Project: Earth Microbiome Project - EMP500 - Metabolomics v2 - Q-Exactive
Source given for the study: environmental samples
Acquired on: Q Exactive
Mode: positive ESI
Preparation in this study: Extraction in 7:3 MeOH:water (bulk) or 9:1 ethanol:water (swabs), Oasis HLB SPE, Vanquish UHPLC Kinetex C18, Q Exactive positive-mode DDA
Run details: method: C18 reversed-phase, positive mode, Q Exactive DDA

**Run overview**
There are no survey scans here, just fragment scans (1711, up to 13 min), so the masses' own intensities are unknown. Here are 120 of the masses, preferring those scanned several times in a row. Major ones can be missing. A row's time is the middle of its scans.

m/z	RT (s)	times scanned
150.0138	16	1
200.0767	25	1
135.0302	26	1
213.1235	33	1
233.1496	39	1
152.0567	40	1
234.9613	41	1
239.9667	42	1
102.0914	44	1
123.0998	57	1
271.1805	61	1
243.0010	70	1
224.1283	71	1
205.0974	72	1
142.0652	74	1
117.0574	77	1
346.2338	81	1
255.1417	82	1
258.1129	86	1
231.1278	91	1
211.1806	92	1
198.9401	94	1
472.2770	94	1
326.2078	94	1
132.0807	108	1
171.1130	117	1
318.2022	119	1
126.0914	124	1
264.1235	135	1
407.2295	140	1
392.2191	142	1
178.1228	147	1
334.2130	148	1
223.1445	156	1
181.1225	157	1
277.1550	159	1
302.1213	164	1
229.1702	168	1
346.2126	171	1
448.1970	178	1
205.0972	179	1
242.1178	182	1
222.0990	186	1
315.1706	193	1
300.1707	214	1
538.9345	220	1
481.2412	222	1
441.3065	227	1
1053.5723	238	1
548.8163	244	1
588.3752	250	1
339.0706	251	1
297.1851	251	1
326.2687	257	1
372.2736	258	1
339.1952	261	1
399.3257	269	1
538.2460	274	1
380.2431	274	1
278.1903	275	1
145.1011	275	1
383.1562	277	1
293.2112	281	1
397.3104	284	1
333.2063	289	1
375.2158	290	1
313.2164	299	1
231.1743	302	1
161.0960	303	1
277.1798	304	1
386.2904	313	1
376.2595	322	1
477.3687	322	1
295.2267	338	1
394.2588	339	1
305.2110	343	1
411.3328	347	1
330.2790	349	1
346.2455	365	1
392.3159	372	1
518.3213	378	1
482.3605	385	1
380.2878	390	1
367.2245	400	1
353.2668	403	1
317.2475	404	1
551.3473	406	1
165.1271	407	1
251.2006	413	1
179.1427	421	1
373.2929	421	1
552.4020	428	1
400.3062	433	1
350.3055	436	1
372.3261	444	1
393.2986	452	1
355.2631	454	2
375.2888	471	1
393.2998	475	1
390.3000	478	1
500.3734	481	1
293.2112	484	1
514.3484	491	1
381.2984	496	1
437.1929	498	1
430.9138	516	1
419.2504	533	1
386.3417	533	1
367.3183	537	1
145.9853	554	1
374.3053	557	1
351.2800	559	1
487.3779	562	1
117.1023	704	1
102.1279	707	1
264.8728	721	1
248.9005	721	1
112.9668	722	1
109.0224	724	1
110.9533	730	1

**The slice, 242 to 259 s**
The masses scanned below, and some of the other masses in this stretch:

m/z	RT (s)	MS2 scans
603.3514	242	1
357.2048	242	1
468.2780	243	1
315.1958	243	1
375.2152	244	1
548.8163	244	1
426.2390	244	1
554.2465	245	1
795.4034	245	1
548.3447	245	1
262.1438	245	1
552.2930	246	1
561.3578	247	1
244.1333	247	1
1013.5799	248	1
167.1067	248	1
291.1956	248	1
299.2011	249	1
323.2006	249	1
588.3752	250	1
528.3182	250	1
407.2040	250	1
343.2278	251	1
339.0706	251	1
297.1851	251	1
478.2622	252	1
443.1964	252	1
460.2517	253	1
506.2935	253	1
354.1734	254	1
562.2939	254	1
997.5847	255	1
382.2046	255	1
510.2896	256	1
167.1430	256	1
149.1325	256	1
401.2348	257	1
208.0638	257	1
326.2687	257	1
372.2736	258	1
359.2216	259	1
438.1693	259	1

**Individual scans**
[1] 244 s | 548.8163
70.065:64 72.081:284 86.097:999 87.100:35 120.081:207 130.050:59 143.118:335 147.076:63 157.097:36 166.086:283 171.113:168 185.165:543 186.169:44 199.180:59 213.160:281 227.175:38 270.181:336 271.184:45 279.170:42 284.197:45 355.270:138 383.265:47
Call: Small ions: 171.113 C8H15N2O2+, 166.086 C9H12NO2+, 147.076 C5H11N2O3+, 143.118 C7H15N2O+, 130.050 C5H8NO3+, 120.081 C8H10N+, 86.097 C5H12N+, 72.081 C4H10N+, 70.065 C4H8N+. Commonly read as 120.081 (phenylalanine immonium), 86.097 (leucine or isoleucine immonium), though other structures fit.

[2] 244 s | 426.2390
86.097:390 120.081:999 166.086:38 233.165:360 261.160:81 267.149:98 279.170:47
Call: C24H32N3O4+; most likely C24H31N3O4 as [M+H]+. No structure assigned. Class: Polypeptides.
Annotated peaks:
279.170 C15H23N2O3+ (loss of C9H9NO)
267.149 C17H19N2O+ (loss of C7H13NO3)
261.160 C15H21N2O2+ (loss of C9H11NO2)
233.165 C14H21N2O+ (loss of C10H11NO3)
120.081 C8H10N+
86.097 C5H12N+
Ranked candidates for C24H31N3O4 [M+H]+:
25% Phe-Leu-Phe, CC(C)CC(NC(=O)C(N)Cc1ccccc1)C(=O)NC(Cc1ccccc1)C(=O)O
14% Leu-Phe-Phe, CC(C)CC(N)C(=O)NC(Cc1ccccc1)C(=O)NC(Cc1ccccc1)C(=O)O
4% Phe-Phe-Leu, CC(C)CC(NC(=O)C(Cc1ccccc1)NC(=O)C(N)Cc1ccccc1)C(=O)O
3% Phe-Ile-Phe, CCC(C)C(NC(=O)C(N)Cc1ccccc1)C(=O)NC(Cc1ccccc1)C(=O)O
54% something else

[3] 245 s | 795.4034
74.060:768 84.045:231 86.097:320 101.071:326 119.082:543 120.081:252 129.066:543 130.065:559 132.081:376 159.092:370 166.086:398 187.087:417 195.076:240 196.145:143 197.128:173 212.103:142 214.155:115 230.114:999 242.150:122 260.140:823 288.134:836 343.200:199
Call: Best ion formula, uncertain: C39H55N8O10+.
Annotated peaks:
343.200 C16H23N8O+
288.134 C15H18N3O3+
260.140 C14H18N3O2+
242.150 C11H20N3O3+
230.114 C9H16N3O4+
214.155 C10H20N3O2+
212.103 C9H14N3O3+
197.128 C10H17N2O2+
196.145 C10H18N3O+
195.076 C9H11N2O3+
187.087 C11H11N2O+
166.086 C9H12NO2+
159.092 C10H11N2+
132.081 C9H10N+
130.065 C9H8N+
129.066 C5H9N2O2+
120.081 C8H10N+
119.082 C4H11N2O2+
101.071 C4H9N2O+
86.097 C5H12N+
84.045 C4H6NO+
74.060 C3H8NO+
Ranked candidates for C39H54N8O10 [M+H]+:
6% CCC(C)C(N)C(=O)NC(Cc1ccccc1)C(=O)NC(Cc1c[nH]c2ccccc12)C(=O)NC(C(=O)NC(CCC(N)=O)C(=O)NC(C(=O)O)C(C)O)C(C)O (in silico)
5% CC(C)CC(NC(=O)C(NC(=O)C(NC(=O)C(N)CCC(N)=O)C(C)O)C(C)O)C(=O)NC(Cc1ccccc1)C(=O)NC(Cc1c[nH]c2ccccc12)C(=O)O (in silico)
3% CCC(C)C(NC(=O)C(Cc1c[nH]c2ccccc12)NC(=O)C(N)Cc1ccccc1)C(=O)NC(C(=O)NC(CCC(N)=O)C(=O)NC(C(=O)O)C(C)O)C(C)O (in silico)
86% something else

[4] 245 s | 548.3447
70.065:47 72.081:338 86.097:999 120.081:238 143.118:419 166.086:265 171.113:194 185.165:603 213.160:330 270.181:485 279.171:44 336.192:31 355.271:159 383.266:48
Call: C28H46N5O6+; most likely C28H45N5O6 as [M+H]+. No structure assigned. Class: Polypeptides.
Annotated peaks:
383.266 C19H35N4O4+ (loss of C9H11NO2)
355.271 C18H35N4O3+ (loss of C10H11NO3)
279.171 C15H23N2O3+
270.181 C13H24N3O3+
213.160 C11H21N2O2+
185.165 C10H21N2O+
171.113 C8H15N2O2+
166.086 C9H12NO2+
143.118 C7H15N2O+
120.081 C8H10N+
86.097 C5H12N+
72.081 C4H10N+
70.065 C4H8N+

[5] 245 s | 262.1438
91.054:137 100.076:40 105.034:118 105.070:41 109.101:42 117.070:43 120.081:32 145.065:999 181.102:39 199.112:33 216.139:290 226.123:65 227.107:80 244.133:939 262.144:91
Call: C15H20NO3+; most likely C15H19NO3 as [M+H]+. No structure assigned.
Annotated peaks:
262.144 C15H20NO3+ (precursor)
244.133 C15H18NO2+ (loss of H2O)
227.107 C15H15O2+ (loss of H2O + NH3)
226.123 C15H16NO+ (loss of 2 H2O)
216.139 C14H18NO+ (loss of CH2O2)
145.065 C10H9O+ (loss of C5H11NO2)
117.070 C9H9+ (loss of C6H11NO3)
109.101 C8H13+ (loss of C7H7NO3)
105.070 C8H9+ (loss of C7H11NO3)
105.034 C7H5O+ (loss of C8H15NO2)
100.076 C5H10NO+ (loss of C10H10O2)
91.054 C7H7+ (loss of C8H13NO3)

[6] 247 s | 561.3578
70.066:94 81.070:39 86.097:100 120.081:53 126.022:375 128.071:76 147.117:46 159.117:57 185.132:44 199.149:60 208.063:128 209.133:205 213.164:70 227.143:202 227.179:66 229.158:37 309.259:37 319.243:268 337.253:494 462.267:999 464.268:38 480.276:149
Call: C28H53N2O7S+; most likely C28H49NO7S as [M+NH4]+. No structure assigned. Class: Steroids and steroid derivatives.
Annotated peaks:
462.267 C26H40NO4S+
337.253 C16H37N2O3S+
227.179 C17H23+
227.143 C16H19O+
213.164 C16H21+
199.149 C15H19+
185.132 C14H17+
159.117 C12H15+
147.117 C11H15+
128.071 C6H10NO2+
126.022 C2H8NO3S+
120.081 C8H10N+
86.097 C5H12N+
70.066 C4H8N+

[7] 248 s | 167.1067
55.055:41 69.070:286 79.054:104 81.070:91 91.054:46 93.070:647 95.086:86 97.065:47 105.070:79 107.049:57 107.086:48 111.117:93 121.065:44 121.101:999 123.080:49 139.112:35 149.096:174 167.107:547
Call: Ion formula C10H15O2+; adduct and structure open.
Annotated peaks:
167.107 C10H15O2+ (precursor)
149.096 C10H13O+ (loss of H2O)
123.080 C8H11O+ (loss of C2H4O)
121.101 C9H13+ (loss of CH2O2)
121.065 C8H9O+ (loss of C2H6O)
111.117 C8H15+ (loss of C2O2)
107.086 C8H11+ (loss of C2H4O2)
107.049 C7H7O+ (loss of C3H8O)
105.070 C8H9+ (loss of C2H6O2)
97.065 C6H9O+ (loss of C4H6O)
95.086 C7H11+ (loss of C3H4O2)
93.070 C7H9+ (loss of C3H6O2)
91.054 C7H7+ (loss of C3H8O2)
81.070 C6H9+ (loss of C4H6O2)
79.054 C6H7+ (loss of C4H8O2)
69.070 C5H9+ (loss of C5H6O2)
55.055 C4H7+ (loss of C6H8O2)

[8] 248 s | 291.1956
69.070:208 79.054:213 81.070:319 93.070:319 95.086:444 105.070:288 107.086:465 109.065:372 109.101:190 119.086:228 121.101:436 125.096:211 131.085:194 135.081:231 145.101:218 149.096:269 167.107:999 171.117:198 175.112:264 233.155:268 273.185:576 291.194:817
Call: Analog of FA 18:4;O; mass difference -2.0157, -H2. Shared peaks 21, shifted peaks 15. Likely C18H26O3, observed as [M+H]+. The link is tentative.
Annotated peaks:
291.194 C18H27O3+ (precursor)
273.185 C18H25O2+ (loss of H2O)
175.112 C12H15O+ (loss of C6H12O2)
171.117 C13H15+ (loss of C5H12O3)
167.107 C10H15O2+ (loss of C8H12O)
149.096 C10H13O+ (loss of C8H14O2)
145.101 C11H13+ (loss of C7H14O3)
135.081 C9H11O+ (loss of C9H16O2)
131.085 C10H11+ (loss of C8H16O3)
125.096 C8H13O+ (loss of C10H14O2)
121.101 C9H13+ (loss of C9H14O3)
119.086 C9H11+ (loss of C9H16O3)
109.101 C8H13+ (loss of C10H14O3)
109.065 C7H9O+ (loss of C11H18O2)
107.086 C8H11+ (loss of C10H16O3)
105.070 C8H9+ (loss of C10H18O3)
95.086 C7H11+ (loss of C11H16O3)
93.070 C7H9+ (loss of C11H18O3)
81.070 C6H9+
79.054 C6H7+
69.070 C5H9+

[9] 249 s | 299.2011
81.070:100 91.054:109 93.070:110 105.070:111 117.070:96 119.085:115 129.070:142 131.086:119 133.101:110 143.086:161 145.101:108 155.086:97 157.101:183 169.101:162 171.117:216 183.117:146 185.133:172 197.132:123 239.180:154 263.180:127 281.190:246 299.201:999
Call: Ion formula C20H27O2+; adduct and structure open.
Annotated peaks:
299.201 C20H27O2+ (precursor)
281.190 C20H25O+ (loss of H2O)
263.180 C20H23+ (loss of 2 H2O)
239.180 C18H23+ (loss of C2H4O2)
197.132 C15H17+ (loss of C5H10O2)
185.133 C14H17+ (loss of C6H10O2)
183.117 C14H15+ (loss of C6H12O2)
171.117 C13H15+ (loss of C7H12O2)
169.101 C13H13+ (loss of C7H14O2)
157.101 C12H13+ (loss of C8H14O2)
155.086 C12H11+ (loss of C8H16O2)
145.101 C11H13+ (loss of C9H14O2)
143.086 C11H11+ (loss of C9H16O2)
133.101 C10H13+ (loss of C10H14O2)
131.086 C10H11+ (loss of C10H16O2)
129.070 C10H9+ (loss of C10H18O2)
119.085 C9H11+ (loss of C11H16O2)
117.070 C9H9+ (loss of C11H18O2)
105.070 C8H9+ (loss of C12H18O2)
93.070 C7H9+
91.054 C7H7+
81.070 C6H9+

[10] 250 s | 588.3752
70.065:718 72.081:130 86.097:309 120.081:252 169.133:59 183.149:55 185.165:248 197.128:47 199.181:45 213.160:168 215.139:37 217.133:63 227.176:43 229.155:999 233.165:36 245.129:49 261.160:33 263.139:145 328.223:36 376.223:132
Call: C31H50N5O6+; most likely C31H49N5O6 as [M+H]+. No structure assigned.
Annotated peaks:
376.223 C20H30N3O4+
263.139 C14H19N2O3+
229.155 C11H21N2O3+
227.176 C12H23N2O2+
217.133 C13H17N2O+
213.160 C11H21N2O2+
199.181 C11H23N2O+
197.128 C10H17N2O2+
185.165 C10H21N2O+
183.149 C10H19N2O+
169.133 C9H17N2O+
120.081 C8H10N+
86.097 C5H12N+
72.081 C4H10N+
70.065 C4H8N+

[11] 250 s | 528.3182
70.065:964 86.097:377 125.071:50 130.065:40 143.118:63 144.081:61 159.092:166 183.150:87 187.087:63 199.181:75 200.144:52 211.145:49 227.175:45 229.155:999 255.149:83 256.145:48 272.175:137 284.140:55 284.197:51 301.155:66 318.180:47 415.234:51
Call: C28H42N5O5+; most likely C28H41N5O5 as [M+H]+. No structure assigned.
Annotated peaks:
415.234 C22H31N4O4+ (loss of C6H11NO)
318.180 C17H24N3O3+
301.155 C17H21N2O3+
284.197 C14H26N3O3+
284.140 C16H18N3O2+
272.175 C16H22N3O+
256.145 C15H18N3O+
255.149 C16H19N2O+
229.155 C11H21N2O3+
227.175 C12H23N2O2+
211.145 C11H19N2O2+
200.144 C14H18N+
199.181 C11H23N2O+
187.087 C11H11N2O+
183.150 C10H19N2O+
159.092 C10H11N2+
144.081 C10H10N+
143.118 C7H15N2O+
125.071 C6H9N2O+
86.097 C5H12N+
70.065 C4H8N+

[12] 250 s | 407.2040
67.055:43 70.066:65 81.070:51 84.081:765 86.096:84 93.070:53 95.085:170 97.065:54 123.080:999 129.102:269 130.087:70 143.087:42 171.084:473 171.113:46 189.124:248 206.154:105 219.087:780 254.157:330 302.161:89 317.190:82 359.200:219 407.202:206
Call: C18H35N2O4S2+; most likely C18H34N2O4S2 as [M+H]+. No structure assigned. Class: Carboxylic acids and derivatives.
Annotated peaks:
407.202 C18H35N2O4S2+ (precursor)
359.200 C17H31N2O4S+ (loss of CH4S)
317.190 C15H29N2O3S+ (loss of C3H6OS)
302.161 C15H28NOS2+ (loss of C3H7NO3)
254.157 C14H24NOS+ (loss of C4H11NO3S)
219.087 C10H19OS2+ (loss of C8H16N2O3)
206.154 C13H20NO+
189.124 C8H17N2O3+
171.113 C8H15N2O2+
171.084 C9H15OS+
130.087 C6H12NO2+
129.102 C6H13N2O+
123.080 C8H11O+
97.065 C6H9O+
95.085 C7H11+
93.070 C7H9+
86.096 C5H12N+
84.081 C5H10N+
81.070 C6H9+
70.066 C4H8N+
67.055 C5H7+
Ranked candidates for C18H34N2O4S2 [M+H]+:
12% CSCCC(CCCCC(=O)NCCCCC(NC(C)=O)C(=O)O)SC (in silico)
88% something else

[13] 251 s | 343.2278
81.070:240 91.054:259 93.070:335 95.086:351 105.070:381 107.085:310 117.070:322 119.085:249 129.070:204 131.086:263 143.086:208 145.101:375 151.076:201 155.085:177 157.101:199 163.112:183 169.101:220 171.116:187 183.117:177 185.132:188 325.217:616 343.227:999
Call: The ion is best explained as C22H31O3+.
Annotated peaks:
343.227 C22H31O3+ (precursor)
325.217 C22H29O2+ (loss of H2O)
185.132 C14H17+ (loss of C8H14O3)
183.117 C14H15+ (loss of C8H16O3)
171.116 C13H15+ (loss of C9H16O3)
169.101 C13H13+ (loss of C9H18O3)
163.112 C11H15O+ (loss of C11H16O2)
157.101 C12H13+ (loss of C10H18O3)
155.085 C12H11+ (loss of C10H20O3)
151.076 C9H11O2+ (loss of C13H20O)
145.101 C11H13+ (loss of C11H18O3)
143.086 C11H11+
131.086 C10H11+
129.070 C10H9+
119.085 C9H11+
117.070 C9H9+
107.085 C8H11+
105.070 C8H9+
95.086 C7H11+
93.070 C7H9+
91.054 C7H7+
81.070 C6H9+

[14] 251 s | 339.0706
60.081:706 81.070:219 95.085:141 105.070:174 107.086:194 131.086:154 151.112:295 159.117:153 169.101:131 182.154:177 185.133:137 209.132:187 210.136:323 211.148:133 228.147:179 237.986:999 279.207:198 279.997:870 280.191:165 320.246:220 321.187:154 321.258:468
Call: Neutral losses: C3H9N to 279.997. Small ions: 131.086 C10H11+, 107.086 C8H11+, 105.070 C8H9+, 95.085 C7H11+, 81.070 C6H9+, 60.081 C3H10N+. Tentative formulas, best first: C15H20BrN2O2+, score 0.10.

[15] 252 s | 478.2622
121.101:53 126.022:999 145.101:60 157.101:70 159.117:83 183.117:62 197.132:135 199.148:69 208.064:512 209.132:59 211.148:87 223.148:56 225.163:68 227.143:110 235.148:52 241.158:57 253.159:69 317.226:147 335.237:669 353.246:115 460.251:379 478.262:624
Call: Ion formula C26H40NO5S+; adduct and structure open. Class: Steroids and steroid derivatives.
Annotated peaks:
478.262 C26H40NO5S+ (precursor)
460.251 C26H38NO4S+ (loss of H2O)
353.246 C24H33O2+ (loss of C2H7NO3S)
335.237 C24H31O+
317.226 C24H29+
253.159 C18H21O+
241.158 C17H21O+
235.148 C18H19+
227.143 C16H19O+
225.163 C17H21+
223.148 C17H19+
211.148 C16H19+
209.132 C16H17+
208.064 C7H14NO4S+
199.148 C15H19+
197.132 C15H17+
183.117 C14H15+
159.117 C12H15+
157.101 C12H13+
145.101 C11H13+
126.022 C2H8NO3S+
121.101 C9H13+

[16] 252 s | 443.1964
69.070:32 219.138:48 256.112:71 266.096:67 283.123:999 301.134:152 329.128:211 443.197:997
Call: Tentative formulas, best first: C27H27N2O4+, score 0.85. If right, neutral C27H26N2O4, [M+H]+. If C27H27N2O4+: fragments: 329.128 C21H17N2O2+, 301.134 C20H17N2O+, 283.123 C20H15N2+, 266.096 C20H12N+, 256.112 C19H14N+, 219.138 C14H19O2+.

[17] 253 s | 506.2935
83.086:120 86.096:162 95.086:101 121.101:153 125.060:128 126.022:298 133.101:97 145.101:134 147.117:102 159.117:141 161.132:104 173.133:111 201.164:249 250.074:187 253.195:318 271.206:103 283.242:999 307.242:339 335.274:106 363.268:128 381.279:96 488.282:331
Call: Best ion formula, uncertain: C28H44NO5S+.
Annotated peaks:
488.282 C28H42NO4S+ (loss of H2O)
381.279 C26H37O2+ (loss of C2H7NO3S)
363.268 C26H35O+
335.274 C25H35+ (loss of C3H9NO5S)
307.242 C23H31+ (loss of C5H13NO5S)
283.242 C21H31+
271.206 C19H27O+
253.195 C19H25+
250.074 C9H16NO5S+
201.164 C15H21+
173.133 C13H17+
161.132 C12H17+
159.117 C12H15+
147.117 C11H15+
145.101 C11H13+
133.101 C10H13+
126.022 C2H8NO3S+
125.060 C7H9O2+
121.101 C9H13+
95.086 C7H11+
86.096 C5H12N+
83.086 C6H11+

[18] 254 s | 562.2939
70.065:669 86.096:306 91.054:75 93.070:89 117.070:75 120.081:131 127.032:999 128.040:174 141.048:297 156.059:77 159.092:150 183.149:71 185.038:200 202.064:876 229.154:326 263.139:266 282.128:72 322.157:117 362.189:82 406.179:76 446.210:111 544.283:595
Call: Neutral losses: H2O to 544.283. Tentative formulas, best first: C29H44N3O6S+, score 0.63. If right, neutral C29H43N3O6S, [M+H]+. If C29H44N3O6S+: peaks explained: 544.283 C29H42N3O5S+, 446.210 C23H32N3O4S+, 406.179 C20H28N3O4S+, 362.189 C19H28N3O2S+, 263.139 C14H19N2O3+, 229.154 C11H21N2O3+, 183.149 C10H19N2O+, 159.092 C10H11N2+, 156.059 C6H10N3S+, 141.048 C6H9N2S+, 127.032 C5H7N2S+, 120.081 C8H10N+, 117.070 C9H9+, 93.070 C7H9+, 91.054 C7H7+, 86.096 C5H12N+, 70.065 C4H8N+.

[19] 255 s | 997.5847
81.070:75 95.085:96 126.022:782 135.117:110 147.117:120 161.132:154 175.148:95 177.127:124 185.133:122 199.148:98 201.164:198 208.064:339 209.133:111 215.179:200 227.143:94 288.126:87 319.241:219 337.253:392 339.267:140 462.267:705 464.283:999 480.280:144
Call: Small ions: 161.132 C12H17+, 147.117 C11H15+, 135.117 C10H15+, 95.085 C7H11+, 81.070 C6H9+.

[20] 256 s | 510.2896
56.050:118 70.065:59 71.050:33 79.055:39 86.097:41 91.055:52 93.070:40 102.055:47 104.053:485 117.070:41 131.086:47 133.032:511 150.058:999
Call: Small ions: 91.055 C7H7+, 70.065 C4H8N+. Tentative formulas, best first: C27H44NO6S+, score 0.15.

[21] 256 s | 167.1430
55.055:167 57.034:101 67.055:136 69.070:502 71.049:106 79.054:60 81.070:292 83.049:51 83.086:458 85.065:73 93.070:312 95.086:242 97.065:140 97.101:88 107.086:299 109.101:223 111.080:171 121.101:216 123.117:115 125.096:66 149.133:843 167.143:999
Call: Level 3: related to the [M+H-2H2O]+ ion of 12-Hydroxy lauric acid, O=C(O)CCCCCCCCCCCO, with -CH2 (-14.0157 Da). (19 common, 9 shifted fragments) Ion formula C11H19O+.
Annotated peaks:
167.143 C11H19O+ (precursor)
149.133 C11H17+ (loss of H2O)
125.096 C8H13O+ (loss of C3H6)
123.117 C9H15+ (loss of C2H4O)
121.101 C9H13+ (loss of C2H6O)
111.080 C7H11O+ (loss of C4H8)
109.101 C8H13+ (loss of C3H6O)
107.086 C8H11+ (loss of C3H8O)
97.101 C7H13+ (loss of C4H6O)
97.065 C6H9O+ (loss of C5H10)
95.086 C7H11+ (loss of C4H8O)
93.070 C7H9+ (loss of C4H10O)
85.065 C5H9O+ (loss of C6H10)
83.086 C6H11+ (loss of C5H8O)
83.049 C5H7O+ (loss of C6H12)
81.070 C6H9+ (loss of C5H10O)
79.054 C6H7+ (loss of C5H12O)
71.049 C4H7O+ (loss of C7H12)
69.070 C5H9+ (loss of C6H10O)
67.055 C5H7+ (loss of C6H12O)
57.034 C3H5O+ (loss of C8H14)
55.055 C4H7+ (loss of C7H12O)

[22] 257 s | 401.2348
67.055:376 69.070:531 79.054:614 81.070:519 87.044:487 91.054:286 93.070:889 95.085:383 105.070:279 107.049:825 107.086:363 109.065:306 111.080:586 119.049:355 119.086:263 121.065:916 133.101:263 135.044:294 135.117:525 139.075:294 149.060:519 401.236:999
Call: Small ions: 135.117 C10H15+, 133.101 C10H13+, 121.065 C8H9O+, 119.086 C9H11+, 111.080 C7H11O+, 109.065 C7H9O+, 107.086 C8H11+, 107.049 C7H7O+, 105.070 C8H9+, 95.085 C7H11+, 93.070 C7H9+, 91.054 C7H7+, 87.044 C4H7O2+, 81.070 C6H9+, 79.054 C6H7+, 69.070 C5H9+, 67.055 C5H7+. Commonly read as 91.054 (benzyl or tropylium), though other structures fit. Tentative formulas, best first: C21H37O5S+, score 0.43.

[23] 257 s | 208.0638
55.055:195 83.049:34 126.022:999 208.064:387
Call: Ion formula C7H14NO4S+; adduct and structure open.
Annotated peaks:
208.064 C7H14NO4S+ (precursor)
126.022 C2H8NO3S+ (loss of C5H6O)
55.055 C4H7+ (loss of C3H7NO4S)

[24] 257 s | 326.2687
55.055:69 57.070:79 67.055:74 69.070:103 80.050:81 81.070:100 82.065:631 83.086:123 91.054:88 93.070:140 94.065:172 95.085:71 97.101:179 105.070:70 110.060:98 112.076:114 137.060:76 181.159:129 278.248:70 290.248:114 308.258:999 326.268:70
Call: A weak lead: SPB 19:3;O3, C19H35NO3, [M+H]+.
Annotated peaks:
326.268 C19H36NO3+ (precursor)
308.258 C19H34NO2+ (loss of H2O)
290.248 C19H32NO+ (loss of 2 H2O)
278.248 C18H32NO+ (loss of CH4O2)
181.159 C12H21O+ (loss of C7H15NO2)
137.060 C8H9O2+
112.076 C6H10NO+
110.060 C6H8NO+
105.070 C8H9+
97.101 C7H13+
95.085 C7H11+
94.065 C6H8N+
93.070 C7H9+
91.054 C7H7+
83.086 C6H11+
82.065 C5H8N+
81.070 C6H9+
80.050 C5H6N+
69.070 C5H9+
67.055 C5H7+
57.070 C4H9+
55.055 C4H7+

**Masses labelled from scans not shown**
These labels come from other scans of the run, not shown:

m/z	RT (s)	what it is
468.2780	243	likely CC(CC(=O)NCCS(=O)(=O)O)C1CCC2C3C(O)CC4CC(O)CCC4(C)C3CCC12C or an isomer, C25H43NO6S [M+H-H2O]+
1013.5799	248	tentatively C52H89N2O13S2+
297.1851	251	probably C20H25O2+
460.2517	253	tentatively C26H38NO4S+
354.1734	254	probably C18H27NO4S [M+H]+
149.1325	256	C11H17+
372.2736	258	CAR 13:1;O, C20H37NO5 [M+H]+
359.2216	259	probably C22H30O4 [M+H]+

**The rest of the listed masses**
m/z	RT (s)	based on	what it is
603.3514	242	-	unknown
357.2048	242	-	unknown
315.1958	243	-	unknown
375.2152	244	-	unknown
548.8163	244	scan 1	unknown
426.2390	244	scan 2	probably C24H31N3O4 [M+H]+
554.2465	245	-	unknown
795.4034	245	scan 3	tentatively C39H55N8O10+
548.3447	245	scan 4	probably C28H45N5O6 [M+H]+
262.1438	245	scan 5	probably C15H19NO3 [M+H]+
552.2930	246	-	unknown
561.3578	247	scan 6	probably C28H49NO7S [M+NH4]+
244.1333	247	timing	probably [M+H-H2O]+ of the molecule that gives 262.1438 (C15H19NO3)
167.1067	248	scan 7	C10H15O2+
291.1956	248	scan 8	probably C18H26O3 [M+H]+
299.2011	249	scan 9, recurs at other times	C20H27O2+ (perhaps background, or a peak's tail)
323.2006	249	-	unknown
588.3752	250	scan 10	probably C31H49N5O6 [M+H]+
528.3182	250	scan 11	probably C28H41N5O5 [M+H]+
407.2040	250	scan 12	probably C18H34N2O4S2 [M+H]+
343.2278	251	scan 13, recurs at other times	C22H31O3+ (perhaps background, or a peak's tail)
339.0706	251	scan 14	unknown
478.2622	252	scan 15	C26H40NO5S+
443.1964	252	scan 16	unknown
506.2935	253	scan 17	tentatively C28H44NO5S+
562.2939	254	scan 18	unknown
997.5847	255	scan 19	unknown
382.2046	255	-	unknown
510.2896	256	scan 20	unknown
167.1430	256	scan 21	C11H19O+
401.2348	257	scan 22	unknown
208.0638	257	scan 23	C7H14NO4S+
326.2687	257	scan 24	tentatively SPB 19:3;O3, C19H35NO3 [M+H]+
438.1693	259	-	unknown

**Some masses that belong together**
- At 245 s, 2 masses probably come from one molecule, C15H19NO3: 262.1438 [M+H]+ and 244.1333 [M+H-H2O]+.